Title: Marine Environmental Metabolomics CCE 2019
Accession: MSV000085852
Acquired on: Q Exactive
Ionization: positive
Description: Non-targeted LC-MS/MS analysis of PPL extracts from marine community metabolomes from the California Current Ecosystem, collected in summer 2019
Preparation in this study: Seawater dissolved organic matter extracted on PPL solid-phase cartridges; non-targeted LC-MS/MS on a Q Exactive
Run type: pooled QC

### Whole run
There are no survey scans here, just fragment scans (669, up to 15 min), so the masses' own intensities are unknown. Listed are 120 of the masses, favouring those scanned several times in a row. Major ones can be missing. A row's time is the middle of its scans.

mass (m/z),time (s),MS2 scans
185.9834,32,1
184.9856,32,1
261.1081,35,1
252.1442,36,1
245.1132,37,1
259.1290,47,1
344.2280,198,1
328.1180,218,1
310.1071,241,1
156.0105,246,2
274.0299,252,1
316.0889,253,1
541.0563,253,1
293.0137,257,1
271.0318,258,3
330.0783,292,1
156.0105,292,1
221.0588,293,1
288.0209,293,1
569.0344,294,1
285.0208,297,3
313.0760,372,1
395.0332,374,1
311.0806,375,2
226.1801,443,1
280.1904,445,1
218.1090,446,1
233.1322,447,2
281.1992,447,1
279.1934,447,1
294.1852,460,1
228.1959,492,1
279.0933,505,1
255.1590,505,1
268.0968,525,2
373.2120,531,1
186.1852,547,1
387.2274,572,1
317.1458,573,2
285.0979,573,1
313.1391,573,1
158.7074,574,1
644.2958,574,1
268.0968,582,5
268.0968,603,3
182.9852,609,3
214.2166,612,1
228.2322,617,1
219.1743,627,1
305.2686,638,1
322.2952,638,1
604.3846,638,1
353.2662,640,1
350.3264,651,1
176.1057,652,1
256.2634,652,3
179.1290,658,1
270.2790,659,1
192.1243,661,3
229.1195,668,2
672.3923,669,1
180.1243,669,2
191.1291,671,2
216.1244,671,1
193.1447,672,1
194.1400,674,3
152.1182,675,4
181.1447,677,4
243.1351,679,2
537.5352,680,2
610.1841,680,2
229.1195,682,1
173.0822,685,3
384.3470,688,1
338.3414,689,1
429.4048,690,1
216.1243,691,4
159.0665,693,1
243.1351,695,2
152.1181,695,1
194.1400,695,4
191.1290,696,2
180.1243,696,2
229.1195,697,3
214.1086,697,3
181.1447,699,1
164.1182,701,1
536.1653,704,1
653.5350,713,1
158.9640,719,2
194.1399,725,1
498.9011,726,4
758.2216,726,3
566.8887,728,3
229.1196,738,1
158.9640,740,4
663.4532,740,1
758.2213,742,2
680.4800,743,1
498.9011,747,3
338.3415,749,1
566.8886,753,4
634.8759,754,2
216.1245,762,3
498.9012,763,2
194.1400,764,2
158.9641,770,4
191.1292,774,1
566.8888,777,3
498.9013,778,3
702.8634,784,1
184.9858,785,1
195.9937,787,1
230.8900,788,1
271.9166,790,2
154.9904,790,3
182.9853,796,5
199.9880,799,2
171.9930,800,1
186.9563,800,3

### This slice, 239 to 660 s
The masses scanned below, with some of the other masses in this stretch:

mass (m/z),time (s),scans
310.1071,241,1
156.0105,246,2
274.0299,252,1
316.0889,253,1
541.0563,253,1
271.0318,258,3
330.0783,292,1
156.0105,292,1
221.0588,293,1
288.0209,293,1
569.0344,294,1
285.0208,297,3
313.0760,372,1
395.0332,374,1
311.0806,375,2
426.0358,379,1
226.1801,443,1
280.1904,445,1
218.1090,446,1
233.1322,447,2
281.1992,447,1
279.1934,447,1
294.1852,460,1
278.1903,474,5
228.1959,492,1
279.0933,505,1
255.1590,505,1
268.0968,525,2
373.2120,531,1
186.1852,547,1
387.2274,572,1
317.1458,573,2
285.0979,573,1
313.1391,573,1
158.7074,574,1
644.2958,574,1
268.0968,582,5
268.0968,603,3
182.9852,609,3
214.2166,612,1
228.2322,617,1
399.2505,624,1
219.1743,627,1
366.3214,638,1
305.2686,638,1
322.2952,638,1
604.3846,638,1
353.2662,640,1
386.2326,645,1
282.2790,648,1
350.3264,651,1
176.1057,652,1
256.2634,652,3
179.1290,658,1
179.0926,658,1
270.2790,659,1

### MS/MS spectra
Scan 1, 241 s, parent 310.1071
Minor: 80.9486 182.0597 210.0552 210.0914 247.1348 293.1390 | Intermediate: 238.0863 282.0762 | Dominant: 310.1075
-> Ion formula probably C18H16NO4+.
Peak formulas, by exact mass: m/z 182.0597 C12H8NO+; m/z 210.0552 C13H8NO2+; m/z 210.0914 C14H12NO+; m/z 238.0863 C15H12NO2+ loss of C3H4O2; m/z 282.0762 C16H12NO4+ loss of C2H4; m/z 310.1075 C18H16NO4+ precursor

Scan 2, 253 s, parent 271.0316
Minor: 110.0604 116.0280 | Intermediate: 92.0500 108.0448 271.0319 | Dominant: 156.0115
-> sulfamethizole, C9H10N4O2S2, [M+H]+, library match (level 2). SMILES Cc1nnc(NS(=O)(=O)c2ccc(N)cc2)s1. Belongs to Benzenoids > Benzene and substituted derivatives.
Peak formulas, by exact mass: m/z 92.0500 C6H6N+ (*c1ccc(N)cc1); m/z 108.0448 C6H6NO+; m/z 110.0604 C6H8NO+; m/z 116.0280 C3H6N3S+; m/z 156.0115 C6H6NO2S+ (*S(=O)(=O)c1ccc(N)cc1); m/z 271.0319 C9H11N4O2S2+ precursor

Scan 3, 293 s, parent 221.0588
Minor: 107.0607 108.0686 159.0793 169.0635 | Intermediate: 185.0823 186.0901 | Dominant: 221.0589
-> Ion C10H10ClN4+, likely [M+H]+ of C10H9ClN4; structure open.
Possible structures for C10H9ClN4 [M+H]+ (probability): 4-N-(6-chloropyridazin-3-yl)benzene-1,4-diamine, Nc1ccc(Nc2ccc(Cl)nn2)cc1 15%; 4-N-(5-chloropyrimidin-2-yl)benzene-1,4-diamine, Nc1ccc(Nc2ncc(Cl)cn2)cc1 4%; Nc1ccc(Nc2nccc(Cl)n2)cc1 (in silico) 3%; not listed 78%
Peak formulas, by exact mass: m/z 108.0686 C6H8N2+•; m/z 185.0823 C10H9N4+ loss of HCl; m/z 186.0901 C10H10N4+•; m/z 221.0589 C10H10ClN4+ precursor

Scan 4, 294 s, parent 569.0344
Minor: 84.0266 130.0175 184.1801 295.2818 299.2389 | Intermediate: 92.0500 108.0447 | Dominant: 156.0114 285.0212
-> Composition C20H19Cl2N8O4S2+; not identified further. Likely class: Benzene and substituted derivatives.
Peak formulas, by exact mass: m/z 92.0500 C6H6N+; m/z 108.0447 C6H6NO+; m/z 130.0175 C4H5ClN3+

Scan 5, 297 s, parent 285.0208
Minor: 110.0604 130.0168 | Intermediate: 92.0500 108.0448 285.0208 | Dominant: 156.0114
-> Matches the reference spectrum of Sulfachloropyridazine. Formula C10H9ClN4O2S, ion [M+H]+, structure Nc1ccc(S(=O)(=O)Nc2ccc(Cl)nn2)cc1. (Benzenoids > Benzene and substituted derivatives).
Peak formulas, by exact mass: m/z 92.0500 C6H6N+ (*c1ccc(N)cc1); m/z 108.0448 C6H6NO+; m/z 110.0604 C6H8NO+; m/z 130.0168 C4H5ClN3+ (*Nc1ccc(Cl)nn1); m/z 156.0114 C6H6NO2S+ (*S(=O)(=O)c1ccc(N)cc1); m/z 285.0208 C10H10ClN4O2S+ precursor

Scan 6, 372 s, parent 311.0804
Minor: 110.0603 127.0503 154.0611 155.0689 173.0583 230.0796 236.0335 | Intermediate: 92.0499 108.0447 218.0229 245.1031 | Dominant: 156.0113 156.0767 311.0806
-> Level 2: Sulfadimethoxine | C12H14N4O4S | [M+H]+ | COc1cc(NS(=O)(=O)c2ccc(N)cc2)nc(OC)n1. Class: Benzenoids > Benzene and substituted derivatives.
Peak formulas, by exact mass: m/z 92.0499 C6H6N+ (*c1ccc(N)cc1); m/z 108.0447 C6H6NO+; m/z 110.0603 C6H8NO+; m/z 127.0503 C5H7N2O2+; m/z 154.0611 C6H8N3O2+ (*Nc1cc(OC)nc(OC)n1); m/z 156.0113 C6H6NO2S+ (*S(=O)(=O)c1ccc(N)cc1); m/z 156.0767 C6H10N3O2+ (*Nc1cc(OC)nc(OC)n1); m/z 218.0229 C6H8N3O4S+ (*S(=O)(=O)Nc1cc(OC)nc(OC)n1); m/z 311.0806 C12H15N4O4S+ precursor

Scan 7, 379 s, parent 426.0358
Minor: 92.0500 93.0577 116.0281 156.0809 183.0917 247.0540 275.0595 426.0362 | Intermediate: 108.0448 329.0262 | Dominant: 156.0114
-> Ion C15H16N5O4S3+, likely [M+H]+ of C15H15N5O4S3; structure open. Likely class: Benzene and substituted derivatives.
Possible structures for C15H15N5O4S3 [M+H]+ (probability): Cc1nnc(NS(=O)(=O)c2ccc(NS(=O)(=O)c3ccc(N)cc3)cc2)s1 (in silico) 22%; not listed 78%
Peak formulas, by exact mass: m/z 92.0500 C6H6N+; m/z 108.0448 C6H6NO+; m/z 116.0281 C3H6N3S+; m/z 156.0114 C6H6NO2S+; m/z 156.0809 C11H10N+; m/z 247.0540 C12H11N2O2S+; m/z 329.0262 C10H11N5O4S2+•; m/z 426.0362 C15H16N5O4S3+ precursor

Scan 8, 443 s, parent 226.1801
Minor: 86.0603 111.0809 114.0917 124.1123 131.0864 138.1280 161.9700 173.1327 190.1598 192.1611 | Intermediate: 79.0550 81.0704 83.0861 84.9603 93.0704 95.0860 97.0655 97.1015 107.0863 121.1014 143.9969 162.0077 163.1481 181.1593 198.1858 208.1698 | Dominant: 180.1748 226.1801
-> Composition C13H24NO2+; not identified further.
Possible structures (probability): 13-amino-13-oxotridecanoic acid, NC(=O)CCCCCCCCCCCC(=O)O as [M+H-H2O]+ (in silico) 7%; 12-cyanododecanoic acid, N#CCCCCCCCCCCCC(=O)O as [M+H]+ 4%; not listed 89%
Peak formulas, by exact mass: m/z 79.0550 C6H7+; m/z 81.0704 C6H9+; m/z 83.0861 C6H11+; m/z 86.0603 C4H8NO+; m/z 93.0704 C7H9+; m/z 95.0860 C7H11+; m/z 97.0655 C6H9O+; m/z 97.1015 C7H13+; m/z 107.0863 C8H11+; m/z 111.0809 C7H11O+; m/z 114.0917 C6H12NO+; m/z 121.1014 C9H13+; m/z 124.1123 C8H14N+; m/z 131.0864 C10H11+; m/z 138.1280 C9H16N+ loss of C4H8O2; m/z 163.1481 C12H19+ loss of CH5NO2; m/z 173.1327 C13H17+ loss of 2 H2O + NH3; m/z 180.1748 C12H22N+ loss of CH2O2; m/z 181.1593 C12H21O+ loss of CH3NO; m/z 190.1598 C13H20N+ loss of 2 H2O; m/z 198.1858 C12H24NO+ loss of CO; m/z 208.1698 C13H22NO+ loss of H2O; m/z 226.1801 C13H24NO2+ precursor

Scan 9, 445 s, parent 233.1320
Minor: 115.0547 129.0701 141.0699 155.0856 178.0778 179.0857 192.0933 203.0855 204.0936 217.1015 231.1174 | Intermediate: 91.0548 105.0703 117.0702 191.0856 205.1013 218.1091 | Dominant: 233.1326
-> Composition C18H17+; not identified further.
Peak formulas, by exact mass: m/z 91.0548 C7H7+; m/z 105.0703 C8H9+; m/z 117.0702 C9H9+; m/z 129.0701 C10H9+; m/z 141.0699 C11H9+ loss of C7H8; m/z 155.0856 C12H11+ loss of C6H6; m/z 191.0856 C15H11+ loss of C3H6; m/z 203.0855 C16H11+ loss of C2H6; m/z 204.0936 C16H12+•; m/z 205.1013 C16H13+ loss of C2H4; m/z 218.1091 C17H14+•; m/z 233.1326 C18H17+ precursor

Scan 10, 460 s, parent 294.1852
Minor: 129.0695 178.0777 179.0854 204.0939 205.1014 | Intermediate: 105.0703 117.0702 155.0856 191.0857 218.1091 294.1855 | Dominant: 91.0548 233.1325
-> Composition C20H24NO+; not identified further. Likely class: Dibenzocycloheptenes.
Peak formulas, by exact mass: m/z 91.0548 C7H7+; m/z 105.0703 C8H9+; m/z 117.0702 C9H9+; m/z 155.0856 C12H11+; m/z 191.0857 C15H11+; m/z 205.1014 C16H13+ loss of C4H11NO; m/z 218.1091 C17H14+•; m/z 233.1325 C18H17+ loss of C2H7NO; m/z 294.1855 C20H24NO+ precursor

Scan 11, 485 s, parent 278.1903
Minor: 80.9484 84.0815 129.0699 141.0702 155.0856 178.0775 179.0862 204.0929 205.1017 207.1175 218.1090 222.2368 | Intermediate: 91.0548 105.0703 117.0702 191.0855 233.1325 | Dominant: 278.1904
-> [M+H]+, C20H23N, N(C)(C)CCC=C1c2ccccc2CCc2ccccc21, Amitriptyline [level 2] Stereochemistry is not determined. (Benzenoids / Dibenzocycloheptenes).
Peak formulas, by exact mass: m/z 84.0815 C5H10N+; m/z 91.0548 C7H7+ benzyl/tropylium; m/z 105.0703 C8H9+; m/z 117.0702 C9H9+; m/z 129.0699 C10H9+; m/z 141.0702 C11H9+; m/z 155.0856 C12H11+; m/z 179.0862 C14H11+ loss of C6H13N; m/z 191.0855 C15H11+ loss of C5H13N; m/z 205.1017 C16H13+ (*C=C1c2ccccc2CCc2ccccc21); m/z 207.1175 C16H15+ (*C=C1c2ccccc2CCc2ccccc21); m/z 218.1090 C17H14+•; m/z 233.1325 C18H17+ loss of C2H7N; m/z 278.1904 C20H24N+ precursor

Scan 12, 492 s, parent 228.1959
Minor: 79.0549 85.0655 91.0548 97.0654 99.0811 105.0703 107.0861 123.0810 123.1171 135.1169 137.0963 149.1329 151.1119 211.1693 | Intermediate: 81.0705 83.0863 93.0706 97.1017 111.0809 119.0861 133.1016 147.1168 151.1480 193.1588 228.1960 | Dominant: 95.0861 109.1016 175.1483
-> Composition C13H26NO2+; not identified further. Likely class: Fatty Acyls.
Peak formulas, by exact mass: m/z 79.0549 C6H7+; m/z 81.0705 C6H9+; m/z 83.0863 C6H11+; m/z 85.0655 C5H9O+; m/z 91.0548 C7H7+; m/z 93.0706 C7H9+; m/z 95.0861 C7H11+; m/z 97.0654 C6H9O+; m/z 97.1017 C7H13+; m/z 99.0811 C6H11O+; m/z 105.0703 C8H9+; m/z 107.0861 C8H11+; m/z 109.1016 C8H13+; m/z 111.0809 C7H11O+; m/z 119.0861 C9H11+; m/z 123.0810 C8H11O+; m/z 123.1171 C9H15+; m/z 133.1016 C10H13+; m/z 135.1169 C10H15+; m/z 147.1168 C11H15+; m/z 149.1329 C11H17+; m/z 151.1119 C10H15O+; m/z 151.1480 C11H19+ loss of C2H7NO2; m/z 175.1483 C13H19+ loss of 2 H2O + NH3; m/z 193.1588 C13H21O+ loss of H2O + NH3; m/z 211.1693 C13H23O2+ loss of NH3; m/z 228.1960 C13H26NO2+ precursor

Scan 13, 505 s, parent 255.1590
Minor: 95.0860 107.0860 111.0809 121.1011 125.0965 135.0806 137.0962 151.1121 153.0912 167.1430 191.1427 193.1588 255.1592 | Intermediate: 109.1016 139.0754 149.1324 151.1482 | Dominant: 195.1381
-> Composition C14H23O4+; not identified further.
Peak formulas, by exact mass: m/z 95.0860 C7H11+; m/z 109.1016 C8H13+; m/z 137.0962 C9H13O+; m/z 139.0754 C8H11O2+; m/z 149.1324 C11H17+; m/z 151.1482 C11H19+; m/z 167.1430 C11H19O+ loss of C3H4O3; m/z 195.1381 C12H19O2+ loss of C2H4O2; m/z 255.1592 C14H23O4+ precursor

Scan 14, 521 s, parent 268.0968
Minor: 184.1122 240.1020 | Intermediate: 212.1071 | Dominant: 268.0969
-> Composition C16H14NO3+; not identified further. Likely class: Coumarins and derivatives.
Peak formulas, by exact mass: m/z 184.1122 C13H14N+ loss of C3O3; m/z 212.1071 C14H14NO+ loss of C2O2; m/z 240.1020 C15H14NO2+ loss of CO; m/z 268.0969 C16H14NO3+ precursor

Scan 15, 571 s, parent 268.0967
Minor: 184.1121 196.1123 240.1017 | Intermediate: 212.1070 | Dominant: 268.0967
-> Composition C16H14NO3+; not identified further. Likely class: Coumarins and derivatives.
Peak formulas, by exact mass: m/z 184.1121 C13H14N+ loss of C3O3; m/z 212.1070 C14H14NO+ loss of C2O2; m/z 268.0967 C16H14NO3+ precursor

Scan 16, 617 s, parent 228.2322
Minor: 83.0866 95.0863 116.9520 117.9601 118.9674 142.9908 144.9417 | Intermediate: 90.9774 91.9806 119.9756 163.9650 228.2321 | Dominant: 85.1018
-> Composition C14H30NO+; not identified further.
Peak formulas, by exact mass: m/z 83.0866 C6H11+; m/z 85.1018 C6H13+; m/z 95.0863 C7H11+; m/z 228.2321 C14H30NO+ precursor

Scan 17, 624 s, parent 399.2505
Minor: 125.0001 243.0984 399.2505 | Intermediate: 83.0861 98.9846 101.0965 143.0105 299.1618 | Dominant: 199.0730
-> Level 2: Tri(butoxyethyl)phosphate | C18H39O7P | [M+H]+ | CCCCOCCOP(=O)(OCCOCCCC)OCCOCCCC. Belongs to Organic acids and derivatives > Organic phosphoric acids and derivatives.
Peak formulas, by exact mass: m/z 83.0861 C6H11+; m/z 98.9846 H4O4P+; m/z 101.0965 C6H13O+ (*CCOCCCC); m/z 125.0001 C2H6O4P+; m/z 143.0105 C2H8O5P+; m/z 199.0730 C6H16O5P+; m/z 299.1618 C12H28O6P+ (*OP(=O)(OCCOCCCC)OCCOCCCC); m/z 399.2505 C18H40O7P+ precursor

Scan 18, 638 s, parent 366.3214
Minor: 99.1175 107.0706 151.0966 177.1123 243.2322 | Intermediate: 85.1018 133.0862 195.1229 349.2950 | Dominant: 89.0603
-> Ion C19H44NO5+, likely [M+NH4]+ of C19H40O5; structure open. Likely class: Organooxygen compounds.
Possible structures for C19H40O5 [M+NH4]+ (probability): 2-[2-[2-(2-undecoxyethoxy)ethoxy]ethoxy]ethanol, CCCCCCCCCCCOCCOCCOCCOCCO 49%; not listed 51%
Peak formulas, by exact mass: m/z 85.1018 C6H13+; m/z 107.0706 C4H11O3+; m/z 151.0966 C6H15O4+; m/z 195.1229 C8H19O5+; m/z 349.2950 C19H41O5+ loss of NH3

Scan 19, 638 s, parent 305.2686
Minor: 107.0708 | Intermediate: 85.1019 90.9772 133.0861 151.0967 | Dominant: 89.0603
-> Composition C17H37O4+; not identified further. Likely class: Organooxygen compounds.
Peak formulas, by exact mass: m/z 85.1019 C6H13+; m/z 107.0708 C4H11O3+; m/z 151.0967 C6H15O4+

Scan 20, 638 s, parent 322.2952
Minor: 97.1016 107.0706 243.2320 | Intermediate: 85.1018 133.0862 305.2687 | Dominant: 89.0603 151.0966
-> [M+NH4]+ of C17H36O4; a weak lead is 2-[2-(2-undecoxyethoxy)ethoxy]ethanol, CCCCCCCCCCCOCCOCCOCCO or something close to it. Likely class: Organooxygen compounds.
Peak formulas, by exact mass: m/z 85.1018 C6H13+; m/z 107.0706 C4H11O3+; m/z 151.0966 C6H15O4+; m/z 305.2687 C17H37O4+ loss of NH3

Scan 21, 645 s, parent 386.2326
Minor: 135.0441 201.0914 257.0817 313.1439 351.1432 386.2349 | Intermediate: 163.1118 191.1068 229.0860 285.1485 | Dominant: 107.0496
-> Composition C23H32NO4+; not identified further. Likely class: Benzene and substituted derivatives.
Peak formulas, by exact mass: m/z 107.0496 C7H7O+; m/z 135.0441 C8H7O2+; m/z 163.1118 C11H15O+; m/z 191.1068 C12H15O2+; m/z 201.0914 C13H13O2+; m/z 229.0860 C14H13O3+; m/z 285.1485 C18H21O3+; m/z 313.1439 C19H21O4+ loss of C4H11N; m/z 386.2349 C23H32NO4+ precursor

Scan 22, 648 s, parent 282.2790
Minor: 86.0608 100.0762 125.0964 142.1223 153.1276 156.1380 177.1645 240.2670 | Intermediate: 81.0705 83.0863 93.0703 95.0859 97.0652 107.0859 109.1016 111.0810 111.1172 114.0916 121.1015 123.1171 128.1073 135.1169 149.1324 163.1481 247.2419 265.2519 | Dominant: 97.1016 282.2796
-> [M+H]+ of C18H35NO. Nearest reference: FA 18:1 amide; the fit is partial. Double-bond position and branching are not determined. (fatty acid amide).
Peak formulas, by exact mass: m/z 81.0705 C6H9+; m/z 83.0863 C6H11+; m/z 86.0608 C4H8NO+; m/z 93.0703 C7H9+; m/z 95.0859 C7H11+; m/z 97.1016 C7H13+; m/z 100.0762 C5H10NO+; m/z 107.0859 C8H11+; m/z 109.1016 C8H13+; m/z 111.1172 C8H15+; m/z 114.0916 C6H12NO+; m/z 121.1015 C9H13+; m/z 123.1171 C9H15+; m/z 125.0964 C8H13O+; m/z 128.1073 C7H14NO+; m/z 135.1169 C10H15+; m/z 142.1223 C8H16NO+; m/z 149.1324 C11H17+; m/z 153.1276 C10H17O+; m/z 156.1380 C9H18NO+; m/z 247.2419 C18H31+ loss of H2O + NH3; m/z 282.2796 C18H36NO+ precursor

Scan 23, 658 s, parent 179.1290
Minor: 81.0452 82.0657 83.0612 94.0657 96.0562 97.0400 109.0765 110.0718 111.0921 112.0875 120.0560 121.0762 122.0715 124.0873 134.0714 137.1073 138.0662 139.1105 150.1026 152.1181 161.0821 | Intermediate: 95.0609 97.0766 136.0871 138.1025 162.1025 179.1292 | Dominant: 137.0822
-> Composition C9H15N4+; not identified further.
Peak formulas, by exact mass: m/z 83.0612 C4H7N2+ loss of C5H8N2; m/z 95.0609 C5H7N2+ loss of C4H8N2; m/z 96.0562 C4H6N3+ loss of C5H9N; m/z 97.0766 C5H9N2+ loss of C4H6N2; m/z 109.0765 C6H9N2+ loss of C3H6N2; m/z 110.0718 C5H8N3+ loss of C4H7N; m/z 111.0921 C6H11N2+ loss of C3H4N2; m/z 120.0560 C6H6N3+ loss of C3H9N; m/z 121.0762 C7H9N2+ loss of C2H6N2; m/z 122.0715 C6H8N3+ loss of C3H7N; m/z 124.0873 C6H10N3+ loss of C3H5N; m/z 136.0871 C7H10N3+ loss of C2H5N; m/z 137.0822 C6H9N4+ loss of C3H6; m/z 137.1073 C8H13N2+ loss of CH2N2; m/z 138.1025 C7H12N3+ loss of C2H3N; m/z 152.1181 C8H14N3+ loss of HCN; m/z 162.1025 C9H12N3+ loss of NH3; m/z 179.1292 C9H15N4+ precursor

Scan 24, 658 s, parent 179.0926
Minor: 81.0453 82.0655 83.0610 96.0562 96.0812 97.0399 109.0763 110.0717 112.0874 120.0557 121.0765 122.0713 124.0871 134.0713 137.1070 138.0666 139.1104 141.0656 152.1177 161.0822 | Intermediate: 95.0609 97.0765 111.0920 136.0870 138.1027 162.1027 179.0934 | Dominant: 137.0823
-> Composition C8H11N4O+; not identified further.
Peak formulas, by exact mass: m/z 83.0610 C4H7N2+ loss of C4H4N2O; m/z 95.0609 C5H7N2+ loss of C3H4N2O; m/z 96.0562 C4H6N3+ loss of C4H5NO; m/z 97.0399 C4H5N2O+ loss of C4H6N2; m/z 97.0765 C5H9N2+ loss of C3H2N2O; m/z 109.0763 C6H9N2+ loss of C2H2N2O; m/z 110.0717 C5H8N3+ loss of C3H3NO; m/z 111.0920 C6H11N2+ loss of C2N2O; m/z 112.0874 C5H10N3+ loss of C3HNO; m/z 120.0557 C6H6N3+ loss of C2H5NO; m/z 121.0765 C7H9N2+ loss of CH2N2O; m/z 124.0871 C6H10N3+ loss of C2HNO; m/z 136.0870 C7H10N3+ loss of HNCO; m/z 137.0823 C6H9N4+ loss of C2H2O; m/z 138.0666 C6H8N3O+ loss of C2H3N; m/z 161.0822 C8H9N4+ loss of H2O; m/z 179.0934 C8H11N4O+ precursor

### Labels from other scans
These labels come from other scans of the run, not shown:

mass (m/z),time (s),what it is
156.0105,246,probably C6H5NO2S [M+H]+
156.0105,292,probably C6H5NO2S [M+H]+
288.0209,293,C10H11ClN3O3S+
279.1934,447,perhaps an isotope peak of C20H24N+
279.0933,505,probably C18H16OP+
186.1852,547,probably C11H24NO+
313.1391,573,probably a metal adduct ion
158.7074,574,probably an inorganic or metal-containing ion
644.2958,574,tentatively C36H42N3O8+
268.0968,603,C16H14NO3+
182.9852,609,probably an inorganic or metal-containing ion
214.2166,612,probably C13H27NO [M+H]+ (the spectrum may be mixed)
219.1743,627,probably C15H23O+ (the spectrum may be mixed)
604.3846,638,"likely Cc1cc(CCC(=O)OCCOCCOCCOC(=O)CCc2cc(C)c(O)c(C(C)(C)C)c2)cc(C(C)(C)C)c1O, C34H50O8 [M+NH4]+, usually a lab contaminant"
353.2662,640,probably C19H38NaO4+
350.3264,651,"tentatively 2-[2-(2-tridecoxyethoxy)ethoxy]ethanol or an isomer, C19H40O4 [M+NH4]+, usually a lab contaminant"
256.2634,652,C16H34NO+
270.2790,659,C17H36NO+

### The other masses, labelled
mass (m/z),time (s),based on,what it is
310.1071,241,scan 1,tentatively C18H16NO4+
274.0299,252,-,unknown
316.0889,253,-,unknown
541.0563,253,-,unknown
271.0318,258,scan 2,"putatively sulfamethizole, C9H10N4O2S2 [M+H]+, often an added standard"
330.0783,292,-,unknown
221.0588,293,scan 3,probably C10H9ClN4 [M+H]+
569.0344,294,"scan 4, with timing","probably [2M+H]+ of the molecule that gives 285.0208 (putatively Sulfachloropyridazine), often an added standard"
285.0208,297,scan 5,"putatively Sulfachloropyridazine, C10H9ClN4O2S [M+H]+, often an added standard"
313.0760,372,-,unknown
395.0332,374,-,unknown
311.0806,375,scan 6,"putatively Sulfadimethoxine, C12H14N4O4S [M+H]+, often an added standard"
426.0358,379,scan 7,probably C15H15N5O4S3 [M+H]+
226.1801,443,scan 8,C13H24NO2+
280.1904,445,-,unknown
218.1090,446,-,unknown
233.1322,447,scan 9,C18H17+
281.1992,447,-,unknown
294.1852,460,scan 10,C20H24NO+
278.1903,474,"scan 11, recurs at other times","putatively Amitriptyline, C20H23N [M+H]+ (perhaps background, or a peak's tail)"
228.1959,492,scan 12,C13H26NO2+
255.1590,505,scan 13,C14H23O4+
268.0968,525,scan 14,C16H14NO3+
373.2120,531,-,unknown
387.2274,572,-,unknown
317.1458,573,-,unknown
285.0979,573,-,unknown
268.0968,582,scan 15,C16H14NO3+
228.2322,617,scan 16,C14H30NO+
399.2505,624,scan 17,"putatively Tri(butoxyethyl)phosphate, C18H39O7P [M+H]+, usually a lab contaminant"
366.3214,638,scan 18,probably C19H40O5 [M+NH4]+
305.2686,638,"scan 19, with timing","probably [M+H]+ of the molecule that gives 322.2952 (tentatively 2-[2-(2-undecoxyethoxy)ethoxy]ethanol or an isomer), usually a lab contaminant"
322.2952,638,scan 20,"tentatively 2-[2-(2-undecoxyethoxy)ethoxy]ethanol or an isomer, C17H36O4 [M+NH4]+, usually a lab contaminant"
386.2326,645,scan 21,C23H32NO4+
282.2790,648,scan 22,"tentatively FA 18:1 amide or an isomer, C18H35NO [M+H]+, usually a lab contaminant"
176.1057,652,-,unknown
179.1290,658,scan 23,C9H15N4+
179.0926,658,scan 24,C8H11N4O+

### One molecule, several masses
- At 297 s, 2 masses probably come from one molecule, putatively Sulfachloropyridazine (C10H9ClN4O2S), often an added standard: 285.0208 [M+H]+ and 569.0344 [2M+H]+.
- At 638 s, 2 masses probably come from one molecule, tentatively 2-[2-(2-undecoxyethoxy)ethoxy]ethanol or an isomer (C17H36O4), usually a lab contaminant: 322.2952 [M+NH4]+ and 305.2686 [M+H]+.